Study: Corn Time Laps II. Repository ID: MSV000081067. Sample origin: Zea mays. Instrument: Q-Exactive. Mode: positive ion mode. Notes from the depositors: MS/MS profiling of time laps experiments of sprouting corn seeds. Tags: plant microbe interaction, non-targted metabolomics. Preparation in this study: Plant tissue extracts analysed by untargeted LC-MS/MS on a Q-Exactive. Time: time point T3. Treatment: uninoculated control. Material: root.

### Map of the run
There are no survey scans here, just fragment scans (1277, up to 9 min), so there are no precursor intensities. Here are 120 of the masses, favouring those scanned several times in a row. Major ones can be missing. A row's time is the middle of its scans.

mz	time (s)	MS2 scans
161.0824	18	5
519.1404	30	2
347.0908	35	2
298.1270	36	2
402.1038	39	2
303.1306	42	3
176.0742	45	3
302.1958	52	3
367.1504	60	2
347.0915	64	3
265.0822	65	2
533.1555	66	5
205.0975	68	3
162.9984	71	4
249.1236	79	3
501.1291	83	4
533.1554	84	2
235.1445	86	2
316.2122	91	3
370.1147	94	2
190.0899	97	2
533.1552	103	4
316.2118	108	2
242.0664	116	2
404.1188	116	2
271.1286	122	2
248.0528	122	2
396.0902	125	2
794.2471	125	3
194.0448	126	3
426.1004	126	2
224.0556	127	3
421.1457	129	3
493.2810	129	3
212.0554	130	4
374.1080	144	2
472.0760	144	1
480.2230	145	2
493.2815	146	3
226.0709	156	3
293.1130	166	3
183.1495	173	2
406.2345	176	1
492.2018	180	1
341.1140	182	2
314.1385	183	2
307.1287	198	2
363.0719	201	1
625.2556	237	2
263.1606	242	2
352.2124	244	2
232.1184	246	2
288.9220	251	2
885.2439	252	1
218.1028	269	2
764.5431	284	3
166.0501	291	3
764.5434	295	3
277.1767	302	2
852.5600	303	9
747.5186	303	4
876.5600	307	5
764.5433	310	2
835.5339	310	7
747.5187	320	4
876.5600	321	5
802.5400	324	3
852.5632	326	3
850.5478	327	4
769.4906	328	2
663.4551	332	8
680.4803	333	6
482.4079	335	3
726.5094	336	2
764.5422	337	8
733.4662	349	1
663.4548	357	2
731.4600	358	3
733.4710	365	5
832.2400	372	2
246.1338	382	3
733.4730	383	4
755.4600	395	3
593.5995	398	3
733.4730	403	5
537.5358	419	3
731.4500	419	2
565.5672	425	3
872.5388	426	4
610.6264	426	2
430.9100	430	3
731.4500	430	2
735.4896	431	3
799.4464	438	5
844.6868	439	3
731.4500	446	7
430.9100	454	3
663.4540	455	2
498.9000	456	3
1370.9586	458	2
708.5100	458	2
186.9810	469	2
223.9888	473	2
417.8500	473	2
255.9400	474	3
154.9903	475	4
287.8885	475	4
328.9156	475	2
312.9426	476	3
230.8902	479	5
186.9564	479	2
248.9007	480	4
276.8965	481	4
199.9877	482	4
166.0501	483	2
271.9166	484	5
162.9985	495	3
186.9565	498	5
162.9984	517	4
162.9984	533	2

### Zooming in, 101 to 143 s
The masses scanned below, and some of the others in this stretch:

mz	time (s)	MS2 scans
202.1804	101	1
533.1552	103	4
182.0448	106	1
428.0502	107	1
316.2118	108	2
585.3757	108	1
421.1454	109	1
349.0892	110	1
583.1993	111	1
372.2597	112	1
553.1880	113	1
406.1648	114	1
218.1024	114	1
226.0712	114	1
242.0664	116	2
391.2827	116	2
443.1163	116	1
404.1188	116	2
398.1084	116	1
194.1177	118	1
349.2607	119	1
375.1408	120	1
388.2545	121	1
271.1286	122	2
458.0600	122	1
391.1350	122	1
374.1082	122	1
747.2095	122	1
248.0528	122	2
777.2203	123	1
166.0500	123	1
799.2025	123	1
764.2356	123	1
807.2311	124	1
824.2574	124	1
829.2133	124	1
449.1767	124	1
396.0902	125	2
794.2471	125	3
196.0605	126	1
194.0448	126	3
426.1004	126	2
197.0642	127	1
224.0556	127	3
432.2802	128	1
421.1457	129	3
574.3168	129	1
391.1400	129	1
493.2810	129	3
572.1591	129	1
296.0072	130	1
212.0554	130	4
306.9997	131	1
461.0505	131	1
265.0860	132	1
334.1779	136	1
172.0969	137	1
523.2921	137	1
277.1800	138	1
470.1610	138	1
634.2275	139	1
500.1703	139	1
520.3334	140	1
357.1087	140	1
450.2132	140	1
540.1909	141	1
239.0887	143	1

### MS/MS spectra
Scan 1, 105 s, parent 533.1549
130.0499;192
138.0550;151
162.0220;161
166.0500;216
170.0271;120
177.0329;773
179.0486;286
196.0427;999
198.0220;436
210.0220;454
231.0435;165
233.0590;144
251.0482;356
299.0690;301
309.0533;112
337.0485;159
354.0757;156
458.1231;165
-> C20H29N4O11S+; most likely C20H28N4O11S as [M+H]+. No structure assigned. Likely class: Carboxylic acids and derivatives.
Peak formulas, by exact mass: 130.0499 C5H8NO3+; 138.0550 C7H8NO2+; 162.0220 C5H8NO3S+; 166.0500 C8H8NO3+; 170.0271 C7H8NO2S+; 196.0427 C9H10NO2S+; 198.0220 C8H8NO3S+; 210.0220 C9H8NO3S+; 299.0690 C12H15N2O5S+; 309.0533 C13H13N2O5S+; 337.0485 C14H13N2O6S+; 354.0757 C14H16N3O6S+; 458.1231 C18H24N3O9S+

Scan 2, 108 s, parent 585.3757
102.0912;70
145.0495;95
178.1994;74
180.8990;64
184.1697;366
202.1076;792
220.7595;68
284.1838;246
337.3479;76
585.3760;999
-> C30H53N2O9+; most likely C30H52N2O9 as [M+H]+. No structure assigned. A better scan would help confirm this.
Structure candidates for C30H52N2O9 [M+H]+, most likely first: CC1(C)CC(O)CC(C)(C)N1CCOC(=O)CCC(=O)OC1CC(C)(C)N(CCOC(=O)CCC(=O)O)C(C)(C)C1 (in silico): 0.12; something else: 0.88
Peak formulas, by exact mass: 102.0912 C5H12NO+; 145.0495 C6H9O4+; 184.1697 C11H22NO+; 202.1076 C9H16NO4+; 337.3479 C23H45O+; 585.3760 precursor

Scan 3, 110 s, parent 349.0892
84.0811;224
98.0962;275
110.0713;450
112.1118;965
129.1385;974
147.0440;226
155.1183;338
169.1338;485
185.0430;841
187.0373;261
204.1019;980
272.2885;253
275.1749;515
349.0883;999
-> Mass differences fit C6H10O5 to 187.0373. Small ions: 169.1338 C9H17N2O+, 155.1183 C8H15N2O+, 129.1385 C7H17N2+, 112.1118 C7H14N+, 110.0713 C5H8N3+, 98.0962 C6H12N+, 84.0811 C5H10N+. Often a marker: 110.0713 (histidine immonium), 84.0811 (lysine or pipecolate immonium); isomers are possible.

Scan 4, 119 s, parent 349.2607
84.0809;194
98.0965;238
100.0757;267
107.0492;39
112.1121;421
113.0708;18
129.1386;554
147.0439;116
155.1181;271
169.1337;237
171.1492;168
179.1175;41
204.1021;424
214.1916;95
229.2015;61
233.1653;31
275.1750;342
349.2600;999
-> Best ion formula, uncertain: C19H33N4O2+.
Structure candidates for C19H32N4O2 [M+H]+, most likely first: 8-(4-hydroxyphenyl)-1,5,9,13-tetrazacycloheptadecan-6-one, OC1=NCCCNCCCCNCCCNC(c2ccc(O)cc2)C1 (in silico): 0.09; 8-(3-hydroxyphenyl)-1,5,9,13-tetrazacycloheptadecan-6-one, O=C1CC(c2cccc(O)c2)NCCCNCCCCNCCCN1: 0.04; NCCCNCCCCNCCCNC(=O)C=Cc1ccc(O)cc1 (in silico): 0.03; something else: 0.84
Peak formulas, by exact mass: 84.0809 C5H10N+; 98.0965 C6H12N+; 100.0757 C5H10NO+; 107.0492 C7H7O+; 112.1121 C7H14N+; 129.1386 C7H17N2+; 147.0439 C9H7O2+; 155.1181 C8H15N2O+; 169.1337 C9H17N2O+; 171.1492 C9H19N2O+; 179.1175 C10H15N2O+; 204.1021 C12H14NO2+; 214.1916 C11H24N3O+; 229.2015 C11H25N4O+; 233.1653 C14H21N2O+; 275.1750 C16H23N2O2+; 349.2600 precursor

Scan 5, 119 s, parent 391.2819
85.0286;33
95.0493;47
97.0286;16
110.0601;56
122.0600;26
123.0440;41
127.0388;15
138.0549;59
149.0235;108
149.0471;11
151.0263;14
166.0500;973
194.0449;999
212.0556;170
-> Small ions: 138.0549 C7H8NO2+, 110.0601 C6H8NO+.

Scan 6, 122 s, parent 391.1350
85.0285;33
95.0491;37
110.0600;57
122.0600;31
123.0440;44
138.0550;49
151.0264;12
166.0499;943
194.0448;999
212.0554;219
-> Likely DIMBOA + O-Hex, COc1ccc2c(c1)OC(OC1OC(CO)C(O)C(O)C1O)C(=O)N2O or a close isomer (C15H19NO10, [M+NH4]+). Likely class: Organooxygen compounds.
Peak formulas, by exact mass: 110.0600 C6H8NO+; 123.0440 C7H7O2+; 138.0550 C7H8NO2+; 166.0499 C8H8NO3+; 194.0448 C9H8NO4+; 212.0554 C9H10NO5+

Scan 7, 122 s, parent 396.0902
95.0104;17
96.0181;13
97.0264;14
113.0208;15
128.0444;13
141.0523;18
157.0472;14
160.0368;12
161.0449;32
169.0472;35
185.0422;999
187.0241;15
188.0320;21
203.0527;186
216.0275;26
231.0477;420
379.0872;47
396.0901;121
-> Elutes with scan 6, and the two masses fit one molecule, C15H19NO10, as [M+NH4]+ there and [M+Na]+ here. Likely DIMBOA + O-Hex, COc1ccc2c(c1)OC(OC1OC(CO)C(O)C(O)C1O)C(=O)N2O or a close isomer (C15H19NO10, [M+Na]+).
Peak formulas, by exact mass: 185.0422 C6H10NaO5+; 203.0527 C6H12NaO6+; 231.0477 C7H12NaO7+; 396.0901 precursor

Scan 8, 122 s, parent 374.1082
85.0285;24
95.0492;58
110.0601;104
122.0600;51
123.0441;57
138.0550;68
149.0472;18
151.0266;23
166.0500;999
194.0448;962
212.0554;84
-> Appears at about the same time as scan 6, and together they fit one molecule, C15H19NO10, as [M+NH4]+ there and [M+H]+ here. [M+H]+ of C15H19NO10. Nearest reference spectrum DIMBOA + O-Hex, COc1ccc2c(c1)OC(OC1OC(CO)C(O)C(O)C1O)C(=O)N2O; the fit is partial, so an isomer is as likely.
Peak formulas, by exact mass: 85.0285 C4H5O2+; 95.0492 C6H7O+; 110.0601 C6H8NO+; 122.0600 C7H8NO+; 138.0550 C7H8NO2+; 166.0500 C8H8NO3+; 194.0448 C9H8NO4+; 212.0554 C9H10NO5+

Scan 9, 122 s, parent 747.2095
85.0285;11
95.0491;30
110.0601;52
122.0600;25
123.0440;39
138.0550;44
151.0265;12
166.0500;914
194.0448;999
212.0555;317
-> Comes out with scan 6, and together they fit one molecule, C15H19NO10, as [M+NH4]+ there and [2M+H]+ here. The ion is then C30H39N2O20+.
Peak formulas, by exact mass: 110.0601 C6H8NO+; 138.0550 C7H8NO2+; 166.0500 C8H8NO3+; 194.0448 C9H8NO4+; 212.0555 C9H10NO5+

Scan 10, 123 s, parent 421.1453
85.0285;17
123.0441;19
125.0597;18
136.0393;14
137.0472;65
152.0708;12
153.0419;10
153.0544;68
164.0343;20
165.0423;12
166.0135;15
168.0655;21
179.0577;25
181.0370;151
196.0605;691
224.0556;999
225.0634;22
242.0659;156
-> Likely COc1ccc2c(c1OC)OC(OC1OC(CO)C(O)C(O)C1O)C(=O)N2O or a close isomer (C16H21NO11, [M+NH4]+). Likely class: Organooxygen compounds.
Peak formulas, by exact mass: 153.0544 C8H9O3+; 181.0370 C8H7NO4+•; 196.0605 C9H10NO4+; 224.0556 C10H10NO5+; 242.0659 C10H12NO6+

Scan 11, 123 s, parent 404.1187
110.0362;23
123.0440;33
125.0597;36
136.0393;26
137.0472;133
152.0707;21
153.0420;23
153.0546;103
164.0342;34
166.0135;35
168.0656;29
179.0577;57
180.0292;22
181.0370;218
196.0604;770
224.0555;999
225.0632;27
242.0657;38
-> [M+H]+ of C16H21NO11; a weak lead is COc1ccc2c(c1OC)OC(OC1OC(CO)C(O)C(O)C1O)C(=O)N2O or something close to it. Likely class: Organooxygen compounds.
Peak formulas, by exact mass: 137.0472 C7H7NO2+•; 153.0546 C8H9O3+; 181.0370 C8H7NO4+•; 196.0604 C9H10NO4+; 224.0555 C10H10NO5+

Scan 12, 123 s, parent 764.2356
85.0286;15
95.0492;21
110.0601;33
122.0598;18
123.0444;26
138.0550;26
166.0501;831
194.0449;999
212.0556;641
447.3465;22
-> Elutes with scan 6, and together they fit one molecule, C15H19NO10, as [M+NH4]+ there and [2M+NH4]+ here. [2M+NH4]+ of C15H19NO10; a weak lead is DIMBOA + O-Hex, COc1ccc2c(c1)OC(OC1OC(CO)C(O)C(O)C1O)C(=O)N2O or something close to it. Another ion of the same compound would help confirm this.
Peak formulas, by exact mass: 166.0501 C8H8NO3+; 194.0449 C9H8NO4+; 212.0556 C9H10NO5+

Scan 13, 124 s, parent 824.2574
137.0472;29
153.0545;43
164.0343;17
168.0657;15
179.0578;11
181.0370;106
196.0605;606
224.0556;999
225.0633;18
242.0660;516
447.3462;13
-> Comes out with scan 10, and the two masses fit one molecule, C16H21NO11, as [M+NH4]+ there and [2M+NH4]+ here. So this ion is probably C32H46N3O22+.
Peak formulas, by exact mass: 153.0545 C8H9O3+; 181.0370 C8H7NO4+•; 196.0605 C9H10NO4+; 224.0556 C10H10NO5+; 242.0660 C10H12NO6+

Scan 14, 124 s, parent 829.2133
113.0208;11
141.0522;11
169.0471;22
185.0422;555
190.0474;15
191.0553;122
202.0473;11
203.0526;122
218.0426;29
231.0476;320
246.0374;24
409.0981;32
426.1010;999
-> Appears at about the same time as scan 10, and together they fit one molecule, C16H21NO11, as [M+NH4]+ there and [2M+Na]+ here. That would make the ion C32H42N2NaO22+.
Peak formulas, by exact mass: 185.0422 C6H10NaO5+; 191.0553 C7H11O6+; 203.0526 C6H12NaO6+; 231.0476 C7H12NaO7+; 426.1010 C16H21NNaO11+

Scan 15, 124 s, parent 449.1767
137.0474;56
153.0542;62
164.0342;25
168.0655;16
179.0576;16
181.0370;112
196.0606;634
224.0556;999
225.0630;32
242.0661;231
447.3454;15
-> C18H29N2O11+; most likely C18H25NO11 as [M+NH4]+. No structure assigned.
Peak formulas, by exact mass: 153.0542 C8H9O3+; 181.0370 C8H7NO4+•; 196.0606 C9H10NO4+; 224.0556 C10H10NO5+; 242.0661 C10H12NO6+

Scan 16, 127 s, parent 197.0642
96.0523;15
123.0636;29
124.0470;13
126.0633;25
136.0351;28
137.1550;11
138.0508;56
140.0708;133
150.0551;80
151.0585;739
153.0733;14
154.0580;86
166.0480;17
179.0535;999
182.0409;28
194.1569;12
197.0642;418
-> Composition C9H10NO4+; not identified further. What was isolated is the M+1 isotope of that ion.

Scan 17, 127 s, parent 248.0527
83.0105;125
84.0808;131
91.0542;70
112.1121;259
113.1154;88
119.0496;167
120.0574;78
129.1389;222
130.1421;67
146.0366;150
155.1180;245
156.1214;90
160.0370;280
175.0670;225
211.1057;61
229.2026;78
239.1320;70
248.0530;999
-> Composition C10H11NNaO5+; not identified further. Another ion of the same compound would help confirm this.

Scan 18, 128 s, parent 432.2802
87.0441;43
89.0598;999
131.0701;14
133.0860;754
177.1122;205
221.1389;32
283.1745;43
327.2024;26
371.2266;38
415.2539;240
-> [M+NH4]+ of C18H38O10, probably Nonaethylene glycol, OCCOCCOCCOCCOCCOCCOCCOCCOCCO. Likely class: Organooxygen compounds.
Structure candidates for C18H38O10 [M+NH4]+, most likely first: Nonaethylene glycol, OCCOCCOCCOCCOCCOCCOCCOCCOCCO: 0.88; something else: 0.12
Peak formulas, by exact mass: 87.0441 C4H7O2+; 89.0598 C4H9O2+ (piece *CCOCCO); 133.0860 C6H13O3+ (piece *CCOCCOCCO); 177.1122 C8H17O4+ (piece *CCOCCOCCOCCO); 283.1745 C12H27O7+ (piece *OCCOCCOCCOCCOCCOCCO); 415.2539 C18H39O10+

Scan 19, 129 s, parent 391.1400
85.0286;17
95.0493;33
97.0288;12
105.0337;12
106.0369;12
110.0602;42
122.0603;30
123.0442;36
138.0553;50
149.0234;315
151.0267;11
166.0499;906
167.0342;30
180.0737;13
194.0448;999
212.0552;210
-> Candidate ion formulas, none certain: C21H19N4O4+, score 0.67. Assuming C21H19N4O4+: peaks explained: 194.0448 C9H8NO4+, 166.0499 C8H8NO3+, 149.0234 C8H5O3+, 138.0553 C7H8NO2+, 110.0602 C6H8NO+.

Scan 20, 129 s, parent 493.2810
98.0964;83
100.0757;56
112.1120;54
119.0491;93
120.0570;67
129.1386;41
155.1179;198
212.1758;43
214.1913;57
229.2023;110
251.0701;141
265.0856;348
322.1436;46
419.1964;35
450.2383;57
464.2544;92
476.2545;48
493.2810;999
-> [M+H]+ of C28H36N4O4; a weak lead is O=C1C2c3cc(ccc3OC2c2ccc(O)cc2)C2CC(O)=NCCCN1CCCCNCCCN2 or something close to it. Likely class: 2-arylbenzofuran flavonoids.
Structure candidates for C28H36N4O4 [M+H]+, most likely first: O=C1C2c3cc(ccc3OC2c2ccc(O)cc2)C2CC(O)=NCCCN1CCCCNCCCN2: 0.35; O=C1CC2NCCCNCCCCN(CCCN1)C(=O)C=Cc1ccc(O)c(c1)Oc1ccc2cc1: 0.12; O=C1CC2NCCCNCCCCN(CCCN1)C(=O)C1c3c(cccc32)OC1c1ccc(O)cc1: 0.11; O=C1CC2NCCCCNCCCN(CCCN1)C(=O)C1c3cc2ccc3OC1c1ccc(O)cc1: 0.06; something else: 0.36
Peak formulas, by exact mass: 98.0964 C6H12N+; 100.0757 C5H10NO+; 112.1120 C7H14N+; 119.0491 C8H7O+; 120.0570 C8H8O+•; 129.1386 C7H17N2+; 155.1179 C8H15N2O+; 212.1758 C11H22N3O+; 214.1913 C11H24N3O+; 229.2023 C11H25N4O+; 251.0701 C16H11O3+; 265.0856 C17H13O3+; 322.1436 C20H20NO3+; 419.1964 C25H27N2O4+; 450.2383 C26H32N3O4+; 464.2544 C27H34N3O4+; 476.2545 C28H34N3O4+; 493.2810 precursor

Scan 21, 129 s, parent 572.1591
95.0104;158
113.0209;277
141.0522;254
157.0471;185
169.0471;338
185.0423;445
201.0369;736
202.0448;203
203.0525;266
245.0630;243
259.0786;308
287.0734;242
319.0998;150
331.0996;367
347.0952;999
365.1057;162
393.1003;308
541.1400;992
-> Best ion formula, uncertain: C22H31NNaO15+.
Peak formulas, by exact mass: 95.0104 C3H4NaO2+; 113.0209 C3H6NaO3+; 141.0522 C5H10NaO3+; 157.0471 C5H10NaO4+; 169.0471 C6H10NaO4+; 185.0423 C6H10NaO5+; 201.0369 C6H10NaO6+; 203.0525 C6H12NaO6+; 245.0630 C8H14NaO7+; 259.0786 C9H16NaO7+; 287.0734 C10H16NaO8+; 319.0998 C11H20NaO9+; 331.0996 C12H20NaO9+; 347.0952 C12H20NaO10+; 365.1057 C12H22NaO11+; 393.1003 C13H22NaO12+; 541.1400 C21H28NNaO14+•

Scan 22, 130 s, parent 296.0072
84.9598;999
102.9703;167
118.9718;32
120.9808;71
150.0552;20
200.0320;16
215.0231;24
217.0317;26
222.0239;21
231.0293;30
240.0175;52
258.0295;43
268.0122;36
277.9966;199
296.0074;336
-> Reads as inorganic or metal-containing ion. A better scan would help confirm this.

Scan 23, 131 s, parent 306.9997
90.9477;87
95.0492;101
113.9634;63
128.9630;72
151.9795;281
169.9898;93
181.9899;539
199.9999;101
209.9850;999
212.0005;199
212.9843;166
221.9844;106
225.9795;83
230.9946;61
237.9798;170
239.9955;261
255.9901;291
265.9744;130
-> Probably not a sample metabolite as such: iron adduct ion, FeC11H11N2O5+.

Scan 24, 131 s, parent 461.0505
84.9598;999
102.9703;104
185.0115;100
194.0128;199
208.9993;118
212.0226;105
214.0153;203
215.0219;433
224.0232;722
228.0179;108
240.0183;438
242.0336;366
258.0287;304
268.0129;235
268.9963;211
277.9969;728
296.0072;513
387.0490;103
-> Mass differences fit C2H2O3 to 387.0490.

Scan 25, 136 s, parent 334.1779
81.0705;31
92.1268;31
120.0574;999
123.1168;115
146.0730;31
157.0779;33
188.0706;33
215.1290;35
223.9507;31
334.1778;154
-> C16H29ClNO4+; most likely C16H28ClNO4 as [M+H]+. No structure assigned.
Structure candidates for C16H28ClNO4 [M+H]+, most likely first: CC1(C)CC(OC(=O)CCCC(=O)O)CC(C)(C)N1CCCl (in silico): 0.14; something else: 0.86
Peak formulas, by exact mass: 120.0574 C5H11ClN+; 123.1168 C9H15+; 334.1778 precursor

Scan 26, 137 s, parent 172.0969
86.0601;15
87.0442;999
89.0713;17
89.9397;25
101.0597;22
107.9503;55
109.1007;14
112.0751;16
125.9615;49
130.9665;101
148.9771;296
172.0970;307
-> Composition C8H14NO3+; not identified further. A better scan would help confirm this.
Peak formulas, by exact mass: 87.0442 C4H7O2+; 172.0970 precursor

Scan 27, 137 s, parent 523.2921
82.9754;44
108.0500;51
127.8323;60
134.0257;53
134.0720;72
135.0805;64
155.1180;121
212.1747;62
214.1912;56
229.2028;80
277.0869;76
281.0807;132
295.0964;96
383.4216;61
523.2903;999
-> C29H39N4O5+; most likely C29H38N4O5 as [M+H]+. No structure assigned. A better scan would help confirm this.
Structure candidates for C29H38N4O5 [M+H]+, most likely first: Ephedradine B, COc1cc(C2Oc3ccc4cc3C2C(=O)N2CCCCNCCCNC4CC(O)=NCCC2)ccc1O: 0.10; COc1cc2cc3c1OC(c1ccc(O)cc1)C3C(=O)N1CCCCNCCCNC2CC(=O)NCCC1: 0.05; COc1ccc(C2Oc3c(O)cc4cc3C2C(=O)N2CCCCNCCCNC4CC(=O)NCCC2)cc1 (in silico): 0.05; something else: 0.80
Peak formulas, by exact mass: 134.0720 C7H8N3+; 135.0805 C9H11O+; 155.1180 C8H15N2O+; 214.1912 C11H24N3O+; 229.2028 C11H25N4O+; 277.0869 C18H13O3+; 281.0807 C17H13O4+; 295.0964 C18H15O4+; 523.2903 precursor

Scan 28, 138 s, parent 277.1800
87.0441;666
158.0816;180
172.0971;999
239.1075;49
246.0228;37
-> Small ions: 87.0441 C4H7O2+.

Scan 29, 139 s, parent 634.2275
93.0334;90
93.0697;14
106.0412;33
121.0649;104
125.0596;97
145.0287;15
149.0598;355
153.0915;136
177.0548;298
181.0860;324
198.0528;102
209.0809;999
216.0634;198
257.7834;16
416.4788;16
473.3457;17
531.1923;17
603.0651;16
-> Small ions: 153.0915 C9H13O2+, 121.0649 C8H9O+, 93.0334 C6H5O+. Candidate ion formulas, none certain: C34H36NO11+, score 0.31.

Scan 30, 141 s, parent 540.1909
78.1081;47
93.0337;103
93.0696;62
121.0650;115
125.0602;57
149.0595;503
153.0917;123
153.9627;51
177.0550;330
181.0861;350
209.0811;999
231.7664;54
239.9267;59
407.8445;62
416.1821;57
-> Small ions: 153.0917 C9H13O2+, 125.0602 C7H9O2+, 121.0650 C8H9O+, 93.0696 C7H9+, 93.0337 C6H5O+. Candidate ion formulas, none certain: C21H34NO15+, score 0.49.

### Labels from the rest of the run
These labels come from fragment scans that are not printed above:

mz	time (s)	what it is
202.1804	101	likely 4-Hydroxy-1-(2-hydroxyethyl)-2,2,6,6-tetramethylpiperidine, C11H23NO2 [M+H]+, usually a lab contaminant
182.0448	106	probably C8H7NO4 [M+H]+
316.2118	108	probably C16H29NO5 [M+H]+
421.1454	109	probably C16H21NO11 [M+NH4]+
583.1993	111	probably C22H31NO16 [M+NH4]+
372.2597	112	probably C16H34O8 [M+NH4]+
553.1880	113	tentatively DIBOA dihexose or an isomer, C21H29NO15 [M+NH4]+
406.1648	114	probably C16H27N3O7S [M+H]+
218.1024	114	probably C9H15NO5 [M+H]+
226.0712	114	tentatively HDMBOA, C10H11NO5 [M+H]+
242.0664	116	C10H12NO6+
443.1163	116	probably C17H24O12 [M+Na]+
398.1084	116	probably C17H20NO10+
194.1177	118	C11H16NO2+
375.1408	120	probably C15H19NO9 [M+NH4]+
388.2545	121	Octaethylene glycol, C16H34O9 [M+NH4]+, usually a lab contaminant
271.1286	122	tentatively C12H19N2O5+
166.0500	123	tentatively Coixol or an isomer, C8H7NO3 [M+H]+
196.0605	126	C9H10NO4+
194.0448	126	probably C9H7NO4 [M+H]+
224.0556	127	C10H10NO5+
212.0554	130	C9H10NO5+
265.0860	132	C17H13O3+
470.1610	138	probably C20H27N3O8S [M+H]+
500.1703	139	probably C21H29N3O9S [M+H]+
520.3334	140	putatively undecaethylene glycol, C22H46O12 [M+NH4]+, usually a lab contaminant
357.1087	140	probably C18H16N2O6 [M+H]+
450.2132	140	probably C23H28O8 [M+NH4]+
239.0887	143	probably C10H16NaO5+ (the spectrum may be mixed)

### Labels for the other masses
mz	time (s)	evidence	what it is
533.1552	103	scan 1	probably C20H28N4O11S [M+H]+
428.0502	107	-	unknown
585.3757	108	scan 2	probably C30H52N2O9 [M+H]+
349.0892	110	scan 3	unknown
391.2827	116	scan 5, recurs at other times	unknown (perhaps background, or a peak's tail)
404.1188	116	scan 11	tentatively COc1ccc2c(c1OC)OC(OC1OC(CO)C(O)C(O)C1O)C(=O)N2O or an isomer, C16H21NO11 [M+H]+
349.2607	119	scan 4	tentatively C19H33N4O2+
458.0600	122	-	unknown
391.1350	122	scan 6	likely DIMBOA + O-Hex or an isomer, C15H19NO10 [M+NH4]+
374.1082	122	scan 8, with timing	probably [M+H]+ of the molecule that gives 391.1350 (likely DIMBOA + O-Hex or an isomer)
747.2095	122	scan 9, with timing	probably [2M+H]+ of the molecule that gives 391.1350 (likely DIMBOA + O-Hex or an isomer)
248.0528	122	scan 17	probably C10H11NNaO5+
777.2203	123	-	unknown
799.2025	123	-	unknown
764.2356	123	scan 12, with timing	probably [2M+NH4]+ of the molecule that gives 391.1350 (likely DIMBOA + O-Hex or an isomer)
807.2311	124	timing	probably [2M+H]+ of the molecule that gives 421.1457 (C16H21NO11)
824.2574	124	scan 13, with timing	probably [2M+NH4]+ of the molecule that gives 421.1457 (C16H21NO11)
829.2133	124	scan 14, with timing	probably [2M+Na]+ of the molecule that gives 421.1457 (C16H21NO11)
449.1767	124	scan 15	probably C18H25NO11 [M+NH4]+
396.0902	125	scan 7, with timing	probably [M+Na]+ of the molecule that gives 391.1350 (likely DIMBOA + O-Hex or an isomer)
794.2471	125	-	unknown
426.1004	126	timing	probably [M+Na]+ of the molecule that gives 421.1457 (C16H21NO11)
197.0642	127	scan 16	perhaps an isotope peak of C9H10NO4+
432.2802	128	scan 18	likely Nonaethylene glycol, C18H38O10 [M+NH4]+, usually a lab contaminant
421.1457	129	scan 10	likely COc1ccc2c(c1OC)OC(OC1OC(CO)C(O)C(O)C1O)C(=O)N2O or an isomer, C16H21NO11 [M+NH4]+
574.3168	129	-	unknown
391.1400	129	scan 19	unknown
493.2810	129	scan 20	tentatively O=C1C2c3cc(ccc3OC2c2ccc(O)cc2)C2CC(O)=NCCCN1CCCCNCCCN2 or an isomer, C28H36N4O4 [M+H]+
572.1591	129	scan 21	tentatively C22H31NNaO15+
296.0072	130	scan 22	probably an inorganic or metal-containing ion
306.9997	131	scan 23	probably an iron adduct ion
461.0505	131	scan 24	unknown
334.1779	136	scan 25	probably C16H28ClNO4 [M+H]+
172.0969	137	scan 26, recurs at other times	probably C8H14NO3+ (perhaps background, or a peak's tail)
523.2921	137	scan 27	probably C29H38N4O5 [M+H]+
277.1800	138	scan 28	unknown
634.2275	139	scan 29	unknown
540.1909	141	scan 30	unknown

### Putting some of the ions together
- At 122 s, 5 masses probably come from one molecule, likely DIMBOA + O-Hex or an isomer (C15H19NO10): 391.1350 [M+NH4]+, 374.1082 [M+H]+, 396.0902 [M+Na]+, 747.2095 [2M+H]+ and 764.2356 [2M+NH4]+.
- At 129 s, 5 masses probably come from one molecule, likely COc1ccc2c(c1OC)OC(OC1OC(CO)C(O)C(O)C1O)C(=O)N2O or an isomer (C16H21NO11): 421.1457 [M+NH4]+, 426.1004 [M+Na]+, 807.2311 [2M+H]+, 829.2133 [2M+Na]+ and 824.2574 [2M+NH4]+.